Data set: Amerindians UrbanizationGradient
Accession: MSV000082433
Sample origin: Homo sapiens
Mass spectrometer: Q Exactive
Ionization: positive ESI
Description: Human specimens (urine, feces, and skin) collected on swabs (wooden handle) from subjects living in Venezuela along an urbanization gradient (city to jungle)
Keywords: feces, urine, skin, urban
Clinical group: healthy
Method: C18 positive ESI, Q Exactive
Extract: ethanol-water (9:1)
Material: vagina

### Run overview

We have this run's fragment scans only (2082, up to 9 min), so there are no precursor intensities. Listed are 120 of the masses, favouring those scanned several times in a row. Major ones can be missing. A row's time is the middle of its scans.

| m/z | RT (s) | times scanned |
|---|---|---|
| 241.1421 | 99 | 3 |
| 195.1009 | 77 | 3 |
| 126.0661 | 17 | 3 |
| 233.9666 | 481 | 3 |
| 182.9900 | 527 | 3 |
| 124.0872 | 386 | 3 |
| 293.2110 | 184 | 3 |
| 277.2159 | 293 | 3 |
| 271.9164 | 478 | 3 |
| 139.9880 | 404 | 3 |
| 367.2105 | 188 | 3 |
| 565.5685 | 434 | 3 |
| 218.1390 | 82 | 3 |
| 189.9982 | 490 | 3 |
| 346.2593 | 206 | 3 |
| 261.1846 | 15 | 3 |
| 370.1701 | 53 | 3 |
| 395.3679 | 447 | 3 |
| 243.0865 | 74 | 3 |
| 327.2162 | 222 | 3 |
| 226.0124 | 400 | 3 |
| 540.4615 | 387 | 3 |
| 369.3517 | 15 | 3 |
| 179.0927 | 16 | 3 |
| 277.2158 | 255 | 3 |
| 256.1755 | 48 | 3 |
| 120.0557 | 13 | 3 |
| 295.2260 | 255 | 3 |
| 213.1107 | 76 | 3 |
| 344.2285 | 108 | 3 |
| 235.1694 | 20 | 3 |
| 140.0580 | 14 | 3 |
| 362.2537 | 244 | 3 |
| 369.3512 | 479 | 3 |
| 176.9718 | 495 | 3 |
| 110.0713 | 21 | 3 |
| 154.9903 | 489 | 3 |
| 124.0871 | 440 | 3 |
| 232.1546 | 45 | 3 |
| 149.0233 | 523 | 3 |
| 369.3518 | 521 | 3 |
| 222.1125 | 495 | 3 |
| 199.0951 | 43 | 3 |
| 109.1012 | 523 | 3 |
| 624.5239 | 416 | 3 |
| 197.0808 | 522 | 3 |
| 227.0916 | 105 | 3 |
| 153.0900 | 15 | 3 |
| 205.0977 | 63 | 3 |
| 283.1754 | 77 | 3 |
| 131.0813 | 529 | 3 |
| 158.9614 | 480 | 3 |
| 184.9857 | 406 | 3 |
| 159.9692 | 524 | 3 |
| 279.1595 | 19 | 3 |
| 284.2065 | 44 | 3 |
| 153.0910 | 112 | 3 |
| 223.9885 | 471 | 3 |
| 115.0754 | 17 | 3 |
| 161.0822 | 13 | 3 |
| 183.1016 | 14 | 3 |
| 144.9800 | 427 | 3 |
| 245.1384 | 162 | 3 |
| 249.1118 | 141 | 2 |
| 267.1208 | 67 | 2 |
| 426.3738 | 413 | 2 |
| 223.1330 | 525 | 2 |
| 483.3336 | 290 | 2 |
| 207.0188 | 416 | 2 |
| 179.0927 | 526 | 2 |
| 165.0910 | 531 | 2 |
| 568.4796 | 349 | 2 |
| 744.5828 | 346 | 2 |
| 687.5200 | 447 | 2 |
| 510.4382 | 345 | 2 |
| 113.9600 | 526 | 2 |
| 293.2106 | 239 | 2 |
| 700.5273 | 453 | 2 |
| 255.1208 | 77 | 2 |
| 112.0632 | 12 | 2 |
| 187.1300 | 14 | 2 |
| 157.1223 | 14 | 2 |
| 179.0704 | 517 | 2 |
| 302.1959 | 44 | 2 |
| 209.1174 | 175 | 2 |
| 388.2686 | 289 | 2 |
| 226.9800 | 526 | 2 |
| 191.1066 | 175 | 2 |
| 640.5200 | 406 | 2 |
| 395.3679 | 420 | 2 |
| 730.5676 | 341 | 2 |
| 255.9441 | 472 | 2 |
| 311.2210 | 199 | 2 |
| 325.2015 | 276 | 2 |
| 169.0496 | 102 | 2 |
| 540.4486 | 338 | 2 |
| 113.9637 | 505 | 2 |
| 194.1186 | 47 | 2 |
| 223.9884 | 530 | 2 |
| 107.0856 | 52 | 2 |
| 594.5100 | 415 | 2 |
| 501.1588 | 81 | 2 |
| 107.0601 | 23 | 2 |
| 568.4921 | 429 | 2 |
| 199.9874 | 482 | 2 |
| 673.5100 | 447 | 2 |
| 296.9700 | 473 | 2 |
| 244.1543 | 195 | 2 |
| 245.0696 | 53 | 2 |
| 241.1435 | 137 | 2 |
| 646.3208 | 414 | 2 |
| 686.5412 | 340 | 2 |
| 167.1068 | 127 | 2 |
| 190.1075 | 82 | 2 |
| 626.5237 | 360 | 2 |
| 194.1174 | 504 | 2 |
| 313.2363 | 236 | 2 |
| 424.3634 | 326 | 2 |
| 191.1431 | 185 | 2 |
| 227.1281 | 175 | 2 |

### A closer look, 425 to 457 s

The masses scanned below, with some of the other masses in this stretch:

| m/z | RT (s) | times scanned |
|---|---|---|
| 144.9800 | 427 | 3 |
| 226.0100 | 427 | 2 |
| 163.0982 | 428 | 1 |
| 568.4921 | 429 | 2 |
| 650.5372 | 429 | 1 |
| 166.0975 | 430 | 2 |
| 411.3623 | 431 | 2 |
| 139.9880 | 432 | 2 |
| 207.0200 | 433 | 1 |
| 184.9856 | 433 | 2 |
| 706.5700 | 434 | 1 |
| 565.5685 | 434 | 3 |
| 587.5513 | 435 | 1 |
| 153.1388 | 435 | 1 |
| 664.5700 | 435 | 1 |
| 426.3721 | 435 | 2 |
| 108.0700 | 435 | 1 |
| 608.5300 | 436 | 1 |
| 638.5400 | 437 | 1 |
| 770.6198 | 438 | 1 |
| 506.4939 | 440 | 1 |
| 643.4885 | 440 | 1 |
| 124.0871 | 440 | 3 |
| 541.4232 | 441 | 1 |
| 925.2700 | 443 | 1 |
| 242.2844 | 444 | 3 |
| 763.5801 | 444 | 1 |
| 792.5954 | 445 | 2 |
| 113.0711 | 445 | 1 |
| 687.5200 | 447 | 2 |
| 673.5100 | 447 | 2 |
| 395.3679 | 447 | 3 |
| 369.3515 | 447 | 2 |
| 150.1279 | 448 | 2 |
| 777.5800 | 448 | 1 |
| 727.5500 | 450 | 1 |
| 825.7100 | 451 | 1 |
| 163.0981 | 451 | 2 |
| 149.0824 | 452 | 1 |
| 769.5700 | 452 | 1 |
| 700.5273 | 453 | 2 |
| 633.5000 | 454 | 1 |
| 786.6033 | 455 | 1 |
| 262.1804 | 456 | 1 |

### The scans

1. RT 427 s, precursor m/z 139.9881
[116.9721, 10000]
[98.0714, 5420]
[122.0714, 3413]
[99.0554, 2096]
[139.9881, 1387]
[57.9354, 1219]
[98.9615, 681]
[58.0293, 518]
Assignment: Reads as inorganic or metal-containing ion. A better scan would help confirm this.

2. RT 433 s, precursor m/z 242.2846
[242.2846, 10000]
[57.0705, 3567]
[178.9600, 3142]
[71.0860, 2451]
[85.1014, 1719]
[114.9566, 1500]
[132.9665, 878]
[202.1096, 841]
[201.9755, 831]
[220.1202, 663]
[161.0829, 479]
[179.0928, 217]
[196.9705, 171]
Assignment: Ion formula C16H36N+; adduct and structure open.

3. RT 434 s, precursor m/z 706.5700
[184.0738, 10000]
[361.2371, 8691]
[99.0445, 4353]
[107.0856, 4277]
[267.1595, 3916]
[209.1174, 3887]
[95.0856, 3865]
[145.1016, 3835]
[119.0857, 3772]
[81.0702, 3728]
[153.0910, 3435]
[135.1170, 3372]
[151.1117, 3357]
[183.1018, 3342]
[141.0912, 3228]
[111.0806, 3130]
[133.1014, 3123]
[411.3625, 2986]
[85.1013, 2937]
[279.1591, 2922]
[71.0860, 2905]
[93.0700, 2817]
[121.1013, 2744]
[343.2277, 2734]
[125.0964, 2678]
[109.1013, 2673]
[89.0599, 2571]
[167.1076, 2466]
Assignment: Low-mass fragments fit 167.1076 C10H15O2+, 145.1016 C11H13+, 141.0912 C8H13O2+, 135.1170 C10H15+, 133.1014 C10H13+, 125.0964 C8H13O+, 119.0857 C9H11+, 111.0806 C7H11O+, 109.1013 C8H13+, 107.0856 C8H11+, 99.0445 C5H7O2+, 95.0856 C7H11+, 93.0700 C7H9+, 89.0599 C4H9O2+, 85.1013 C6H13+, 81.0702 C6H9+, 71.0860 C5H11+. Often a marker: 89.0599 (polyethylene glycol unit); isomers are possible. No formula scored well. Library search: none.

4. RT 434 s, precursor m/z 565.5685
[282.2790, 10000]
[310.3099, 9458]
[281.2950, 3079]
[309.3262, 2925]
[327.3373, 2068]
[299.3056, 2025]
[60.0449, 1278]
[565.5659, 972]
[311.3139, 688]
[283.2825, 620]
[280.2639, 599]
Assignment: Likely N-[2-(hexadecanoylamino)ethyl]octadecanamide, CCCCCCCCCCCCCCCCCC(=O)NCCNC(=O)CCCCCCCCCCCCCCC or a close isomer (C36H72N2O2, [M+H]+). Class: Fatty Acyls.
Annotated peaks:
- 565.5659 = C36H73N2O2+ (precursor)
- 327.3373 = C20H43N2O+
- 310.3099 = C20H40NO+
- 309.3262 = C20H41N2+
- 299.3056 = C18H39N2O+
- 282.2790 = C18H36NO+
- 281.2950 = C18H37N2+
- 280.2639 = C18H34NO+
- 60.0449 = C2H6NO+

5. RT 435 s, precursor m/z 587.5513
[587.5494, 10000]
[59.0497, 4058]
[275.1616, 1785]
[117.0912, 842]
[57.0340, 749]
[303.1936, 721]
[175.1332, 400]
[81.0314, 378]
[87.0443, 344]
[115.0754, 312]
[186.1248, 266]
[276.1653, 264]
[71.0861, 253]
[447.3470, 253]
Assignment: Comes out with scan 4, and together they fit one molecule, C36H72N2O2, as [M+H]+ there and [M+Na]+ here. Tentatively N-[2-(hexadecanoylamino)ethyl]octadecanamide, CCCCCCCCCCCCCCCCCC(=O)NCCNC(=O)CCCCCCCCCCCCCCC or a related isomer (C36H72N2O2, [M+Na]+). This ion alone may not settle the call.
Annotated peaks:
- 587.5494 = C36H72N2NaO2+ (precursor)
- 117.0912 = C6H13O2+
- 115.0754 = C6H11O2+
- 87.0443 = C4H7O2+
- 81.0314 = C3H6NaO+
- 71.0861 = C5H11+
- 59.0497 = C3H7O+
- 57.0340 = C3H5O+

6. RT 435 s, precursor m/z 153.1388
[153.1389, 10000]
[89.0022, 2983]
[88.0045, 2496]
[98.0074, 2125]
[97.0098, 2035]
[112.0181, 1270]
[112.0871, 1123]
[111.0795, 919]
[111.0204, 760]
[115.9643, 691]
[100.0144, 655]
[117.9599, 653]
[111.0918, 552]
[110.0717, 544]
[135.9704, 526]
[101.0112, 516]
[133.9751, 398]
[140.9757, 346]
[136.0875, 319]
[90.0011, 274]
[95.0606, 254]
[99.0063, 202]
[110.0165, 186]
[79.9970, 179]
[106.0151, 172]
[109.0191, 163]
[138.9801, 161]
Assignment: Best ion formula, uncertain: C9H17N2+. This ion alone may not settle the call. Much of the strong signal is not assigned to this ion.

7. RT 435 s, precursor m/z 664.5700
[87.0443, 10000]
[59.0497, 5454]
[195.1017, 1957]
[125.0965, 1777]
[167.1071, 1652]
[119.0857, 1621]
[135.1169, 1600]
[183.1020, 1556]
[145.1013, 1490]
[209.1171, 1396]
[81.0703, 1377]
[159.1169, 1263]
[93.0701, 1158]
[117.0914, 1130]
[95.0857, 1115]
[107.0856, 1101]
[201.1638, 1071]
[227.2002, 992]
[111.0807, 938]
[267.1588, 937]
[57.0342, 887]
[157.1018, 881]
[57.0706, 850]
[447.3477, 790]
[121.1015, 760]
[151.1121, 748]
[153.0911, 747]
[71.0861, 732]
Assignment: Low-mass fragments fit 159.1169 C12H15+, 157.1018 C12H13+, 151.1121 C10H15O+, 145.1013 C11H13+, 135.1169 C10H15+, 125.0965 C8H13O+, 119.0857 C9H11+, 117.0914 C6H13O2+, 111.0807 C7H11O+, 107.0856 C8H11+, 95.0857 C7H11+, 93.0701 C7H9+, 87.0443 C4H7O2+, 81.0703 C6H9+, 71.0861 C5H11+, 59.0497 C3H7O+, 57.0706 C4H9+, 57.0342 C3H5O+. Tentative formulas, best first: C37H78NO8+, score 0.28; C44H74NO3+, score 0.12. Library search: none.

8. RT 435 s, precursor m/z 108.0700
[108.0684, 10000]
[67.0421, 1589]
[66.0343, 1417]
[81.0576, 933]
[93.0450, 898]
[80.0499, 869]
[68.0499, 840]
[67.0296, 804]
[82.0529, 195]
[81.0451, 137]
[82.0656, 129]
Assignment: Low-mass fragments fit 93.0450 C5H5N2+, 81.0451 C4H5N2+, 80.0499 C5H6N+, 68.0499 C4H6N+, 67.0296 C3H3N2+, 66.0343 C4H4N+. No formula scored well. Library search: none.

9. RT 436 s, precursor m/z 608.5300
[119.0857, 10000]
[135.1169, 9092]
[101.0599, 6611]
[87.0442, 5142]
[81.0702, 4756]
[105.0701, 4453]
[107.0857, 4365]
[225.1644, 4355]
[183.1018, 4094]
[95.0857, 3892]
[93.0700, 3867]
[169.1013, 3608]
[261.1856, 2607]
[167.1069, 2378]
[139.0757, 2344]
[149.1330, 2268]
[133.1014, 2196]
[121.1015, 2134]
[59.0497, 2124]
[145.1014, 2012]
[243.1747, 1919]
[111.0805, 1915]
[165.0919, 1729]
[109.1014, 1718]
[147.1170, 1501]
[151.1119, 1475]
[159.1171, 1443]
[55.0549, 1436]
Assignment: Low-mass fragments fit 169.1013 C13H13+, 165.0919 C10H13O2+, 159.1171 C12H15+, 151.1119 C10H15O+, 149.1330 C11H17+, 147.1170 C11H15+, 145.1014 C11H13+, 135.1169 C10H15+, 133.1014 C10H13+, 119.0857 C9H11+, 109.1014 C8H13+, 107.0857 C8H11+, 105.0701 C8H9+, 101.0599 C5H9O2+, 95.0857 C7H11+, 93.0700 C7H9+, 87.0442 C4H7O2+, 81.0702 C6H9+, 59.0497 C3H7O+, 55.0549 C4H7+. No formula scored well. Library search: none.

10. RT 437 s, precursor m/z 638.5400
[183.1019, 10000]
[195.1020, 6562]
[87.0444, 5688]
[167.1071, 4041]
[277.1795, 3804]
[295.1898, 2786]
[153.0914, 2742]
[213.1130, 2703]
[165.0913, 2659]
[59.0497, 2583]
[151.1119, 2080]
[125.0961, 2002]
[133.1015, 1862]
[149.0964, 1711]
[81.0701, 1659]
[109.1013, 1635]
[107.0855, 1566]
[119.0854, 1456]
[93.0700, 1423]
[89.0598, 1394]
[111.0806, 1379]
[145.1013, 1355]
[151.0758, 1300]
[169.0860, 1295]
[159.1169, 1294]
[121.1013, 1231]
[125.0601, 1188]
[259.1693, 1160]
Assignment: Low-mass fragments fit 159.1169 C12H15+, 149.0964 C10H13O+, 145.1013 C11H13+, 133.1015 C10H13+, 125.0601 C7H9O2+, 119.0854 C9H11+, 111.0806 C7H11O+, 109.1013 C8H13+, 107.0855 C8H11+, 93.0700 C7H9+, 89.0598 C4H9O2+, 87.0444 C4H7O2+, 81.0701 C6H9+, 59.0497 C3H7O+. No formula scored well. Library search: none.

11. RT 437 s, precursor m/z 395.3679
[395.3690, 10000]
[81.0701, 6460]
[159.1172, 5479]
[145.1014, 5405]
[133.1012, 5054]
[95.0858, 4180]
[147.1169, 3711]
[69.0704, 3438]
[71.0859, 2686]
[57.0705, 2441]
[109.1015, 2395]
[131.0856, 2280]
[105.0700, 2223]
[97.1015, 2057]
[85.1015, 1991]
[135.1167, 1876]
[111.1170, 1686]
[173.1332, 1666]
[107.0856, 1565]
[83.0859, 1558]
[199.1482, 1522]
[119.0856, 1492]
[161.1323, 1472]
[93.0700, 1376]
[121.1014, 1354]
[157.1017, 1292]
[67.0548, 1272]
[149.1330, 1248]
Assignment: Likely formula C29H50O2 ([M+H-2H2O]+, ion C29H47+). Class: Steroids and steroid derivatives.
Annotated peaks:
- 395.3690 = C29H47+ (precursor)
- 199.1482 = C15H19+
- 173.1332 = C13H17+
- 161.1323 = C12H17+
- 159.1172 = C12H15+
- 157.1017 = C12H13+
- 149.1330 = C11H17+
- 147.1169 = C11H15+
- 145.1014 = C11H13+
- 135.1167 = C10H15+
- 133.1012 = C10H13+
- 131.0856 = C10H11+
- 119.0856 = C9H11+
- 111.1170 = C8H15+
- 109.1015 = C8H13+
- 107.0856 = C8H11+
- 105.0700 = C8H9+
- 97.1015 = C7H13+
- 95.0858 = C7H11+
- 93.0700 = C7H9+
- 85.1015 = C6H13+
- 83.0859 = C6H11+
- 81.0701 = C6H9+
- 71.0859 = C5H11+
- 69.0704 = C5H9+
- 67.0548 = C5H7+
- 57.0705 = C4H9+

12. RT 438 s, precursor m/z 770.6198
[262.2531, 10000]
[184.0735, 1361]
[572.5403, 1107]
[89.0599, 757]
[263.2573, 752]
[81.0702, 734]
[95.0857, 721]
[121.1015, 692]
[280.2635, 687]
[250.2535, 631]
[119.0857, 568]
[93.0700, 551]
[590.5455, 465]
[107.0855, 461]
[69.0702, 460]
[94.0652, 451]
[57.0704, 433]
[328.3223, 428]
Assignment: Likely formula C44H83NO9 ([M+H]+, ion C44H84NO9+).
Annotated peaks:
- 572.5403 = C38H70NO2+
- 328.3223 = C20H42NO2+
- 280.2635 = C18H34NO+
- 262.2531 = C18H32N+
- 250.2535 = C17H32N+
- 119.0857 = C9H11+
- 107.0855 = C8H11+
- 95.0857 = C7H11+
- 94.0652 = C6H8N+
- 93.0700 = C7H9+
- 81.0702 = C6H9+
- 69.0702 = C5H9+
- 57.0704 = C4H9+

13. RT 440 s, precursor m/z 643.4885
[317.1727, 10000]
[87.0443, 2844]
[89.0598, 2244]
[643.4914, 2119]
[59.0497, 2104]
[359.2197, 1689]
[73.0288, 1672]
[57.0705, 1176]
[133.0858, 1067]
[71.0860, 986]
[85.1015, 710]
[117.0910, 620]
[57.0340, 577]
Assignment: Low-mass fragments fit 89.0598 C4H9O2+, 87.0443 C4H7O2+, 85.1015 C6H13+, 73.0288 C3H5O2+, 71.0860 C5H11+, 59.0497 C3H7O+, 57.0705 C4H9+, 57.0340 C3H5O+. Often a marker: 89.0598 (polyethylene glycol unit); isomers are possible. Tentative formulas, best first: C35H67N2O8+, score 0.35. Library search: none.

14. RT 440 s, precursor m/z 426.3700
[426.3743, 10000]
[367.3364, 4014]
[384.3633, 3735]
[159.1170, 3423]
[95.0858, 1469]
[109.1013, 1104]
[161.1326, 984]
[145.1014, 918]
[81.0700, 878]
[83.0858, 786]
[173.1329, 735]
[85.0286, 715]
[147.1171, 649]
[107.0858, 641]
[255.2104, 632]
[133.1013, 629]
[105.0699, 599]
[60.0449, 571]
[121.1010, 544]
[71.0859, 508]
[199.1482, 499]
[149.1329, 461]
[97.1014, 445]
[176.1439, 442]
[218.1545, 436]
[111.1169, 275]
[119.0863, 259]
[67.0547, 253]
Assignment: Best ion formula, uncertain: C29H48NO+.
Ranked candidates:
- 0.07 CC(=O)NC1CCC2(C)C(=CC=C3C2CCC2(C)C3CCC2C(C)CCCC(C)C)C1 as [M+H]+
- 0.04 CC(=O)NC1CC2C3CCC(C(C)CCCC(C)C)C3(C)CCC2C2(C)CCC(O)CC12O as [M+H-2H2O]+
- 0.89 not listed
Annotated peaks:
- 426.3743 = C29H48NO+ (precursor)
- 384.3633 = C27H46N+
- 367.3364 = C27H43+
- 255.2104 = C19H27+
- 218.1545 = C14H20NO+
- 199.1482 = C15H19+
- 176.1439 = C12H18N+
- 173.1329 = C13H17+
- 161.1326 = C12H17+
- 159.1170 = C12H15+
- 149.1329 = C11H17+
- 147.1171 = C11H15+
- 145.1014 = C11H13+
- 133.1013 = C10H13+
- 119.0863 = C9H11+
- 111.1169 = C8H15+
- 109.1013 = C8H13+
- 107.0858 = C8H11+
- 105.0699 = C8H9+
- 97.1014 = C7H13+
- 95.0858 = C7H11+
- 83.0858 = C6H11+
- 81.0700 = C6H9+
- 71.0859 = C5H11+
- 67.0547 = C5H7+
- 60.0449 = C2H6NO+

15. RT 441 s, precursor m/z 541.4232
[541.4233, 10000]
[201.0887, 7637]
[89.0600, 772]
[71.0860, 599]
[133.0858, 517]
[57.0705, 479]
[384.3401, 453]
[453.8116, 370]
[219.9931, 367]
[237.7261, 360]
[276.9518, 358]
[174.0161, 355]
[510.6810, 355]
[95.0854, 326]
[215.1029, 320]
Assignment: Best ion formula, uncertain: C30H62KO5+. This ion alone may not settle the call.
Annotated peaks:
- 541.4233 = C30H62KO5+ (precursor)
- 201.0887 = C8H18KO3+
- 95.0854 = C7H11+
- 71.0860 = C5H11+
- 57.0705 = C4H9+

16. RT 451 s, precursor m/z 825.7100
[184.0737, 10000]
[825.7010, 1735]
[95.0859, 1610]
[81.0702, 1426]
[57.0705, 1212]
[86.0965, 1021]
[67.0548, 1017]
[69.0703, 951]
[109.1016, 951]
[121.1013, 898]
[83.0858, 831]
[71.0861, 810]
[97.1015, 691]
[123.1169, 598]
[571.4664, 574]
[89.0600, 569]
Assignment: Low-mass fragments fit 123.1169 C9H15+, 109.1016 C8H13+, 97.1015 C7H13+, 95.0859 C7H11+, 89.0600 C4H9O2+, 86.0965 C5H12N+, 83.0858 C6H11+, 81.0702 C6H9+, 71.0861 C5H11+, 69.0703 C5H9+, 67.0548 C5H7+, 57.0705 C4H9+. No formula scored well. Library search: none.

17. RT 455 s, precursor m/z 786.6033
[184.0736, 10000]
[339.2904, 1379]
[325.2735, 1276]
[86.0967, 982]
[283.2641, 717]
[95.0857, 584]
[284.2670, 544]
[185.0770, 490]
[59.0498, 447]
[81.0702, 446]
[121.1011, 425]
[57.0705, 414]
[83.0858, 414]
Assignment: Level 3: PC 36:2 | C44H84NO8P | [M+H]+.
Annotated peaks:
- 339.2904 = C21H39O3+
- 325.2735 = C20H37O3+
- 283.2641 = C18H35O2+
- 184.0736 = C5H15NO4P+
- 95.0857 = C7H11+
- 86.0967 = C5H12N+
- 83.0858 = C6H11+
- 81.0702 = C6H9+
- 59.0498 = C3H7O+
- 57.0705 = C4H9+

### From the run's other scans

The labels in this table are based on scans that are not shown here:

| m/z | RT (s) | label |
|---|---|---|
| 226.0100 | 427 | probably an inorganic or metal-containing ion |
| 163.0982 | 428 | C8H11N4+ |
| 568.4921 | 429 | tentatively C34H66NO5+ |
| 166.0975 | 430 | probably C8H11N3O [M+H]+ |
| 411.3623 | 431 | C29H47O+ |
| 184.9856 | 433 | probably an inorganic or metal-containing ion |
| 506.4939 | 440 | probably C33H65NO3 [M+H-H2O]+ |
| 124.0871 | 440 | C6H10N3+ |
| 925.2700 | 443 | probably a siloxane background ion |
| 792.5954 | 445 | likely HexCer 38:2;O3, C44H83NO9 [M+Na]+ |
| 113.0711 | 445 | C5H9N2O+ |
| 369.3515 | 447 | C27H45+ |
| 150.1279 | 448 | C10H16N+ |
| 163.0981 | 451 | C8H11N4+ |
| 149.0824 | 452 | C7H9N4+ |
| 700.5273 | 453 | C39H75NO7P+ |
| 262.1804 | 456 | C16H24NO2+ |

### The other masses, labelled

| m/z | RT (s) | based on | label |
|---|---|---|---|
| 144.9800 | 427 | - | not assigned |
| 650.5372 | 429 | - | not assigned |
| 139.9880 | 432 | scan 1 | probably an inorganic or metal-containing ion |
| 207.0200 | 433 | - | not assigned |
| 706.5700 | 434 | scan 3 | not assigned |
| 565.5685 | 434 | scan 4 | likely N-[2-(hexadecanoylamino)ethyl]octadecanamide or an isomer, C36H72N2O2 [M+H]+, usually a lab contaminant |
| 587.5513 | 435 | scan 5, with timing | probably [M+Na]+ of the molecule that gives 565.5685 (likely N-[2-(hexadecanoylamino)ethyl]octadecanamide or an isomer), usually a lab contaminant |
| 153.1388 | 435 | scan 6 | tentatively C9H17N2+ (the spectrum may be mixed) |
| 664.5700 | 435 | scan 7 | not assigned |
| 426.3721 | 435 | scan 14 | tentatively C29H48NO+ |
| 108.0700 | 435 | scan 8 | not assigned |
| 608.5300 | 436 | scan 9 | not assigned |
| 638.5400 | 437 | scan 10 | not assigned |
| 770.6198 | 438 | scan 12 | probably C44H83NO9 [M+H]+ |
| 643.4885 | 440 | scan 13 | not assigned |
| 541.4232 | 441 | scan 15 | tentatively C30H62KO5+ |
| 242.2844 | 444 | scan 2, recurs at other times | probably C16H36N+ (perhaps background, or a peak's tail) |
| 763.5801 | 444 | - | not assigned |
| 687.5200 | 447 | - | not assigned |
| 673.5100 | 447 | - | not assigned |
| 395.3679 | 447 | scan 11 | probably C29H50O2 [M+H-2H2O]+ |
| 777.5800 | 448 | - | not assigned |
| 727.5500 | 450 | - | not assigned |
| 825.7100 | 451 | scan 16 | not assigned |
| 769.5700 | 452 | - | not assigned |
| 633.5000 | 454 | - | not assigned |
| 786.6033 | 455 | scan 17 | PC 36:2, C44H84NO8P [M+H]+ |

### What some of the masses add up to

- At 434 s, 2 masses probably come from one molecule, likely N-[2-(hexadecanoylamino)ethyl]octadecanamide or an isomer (C36H72N2O2), usually a lab contaminant: 565.5685 [M+H]+ and 587.5513 [M+Na]+.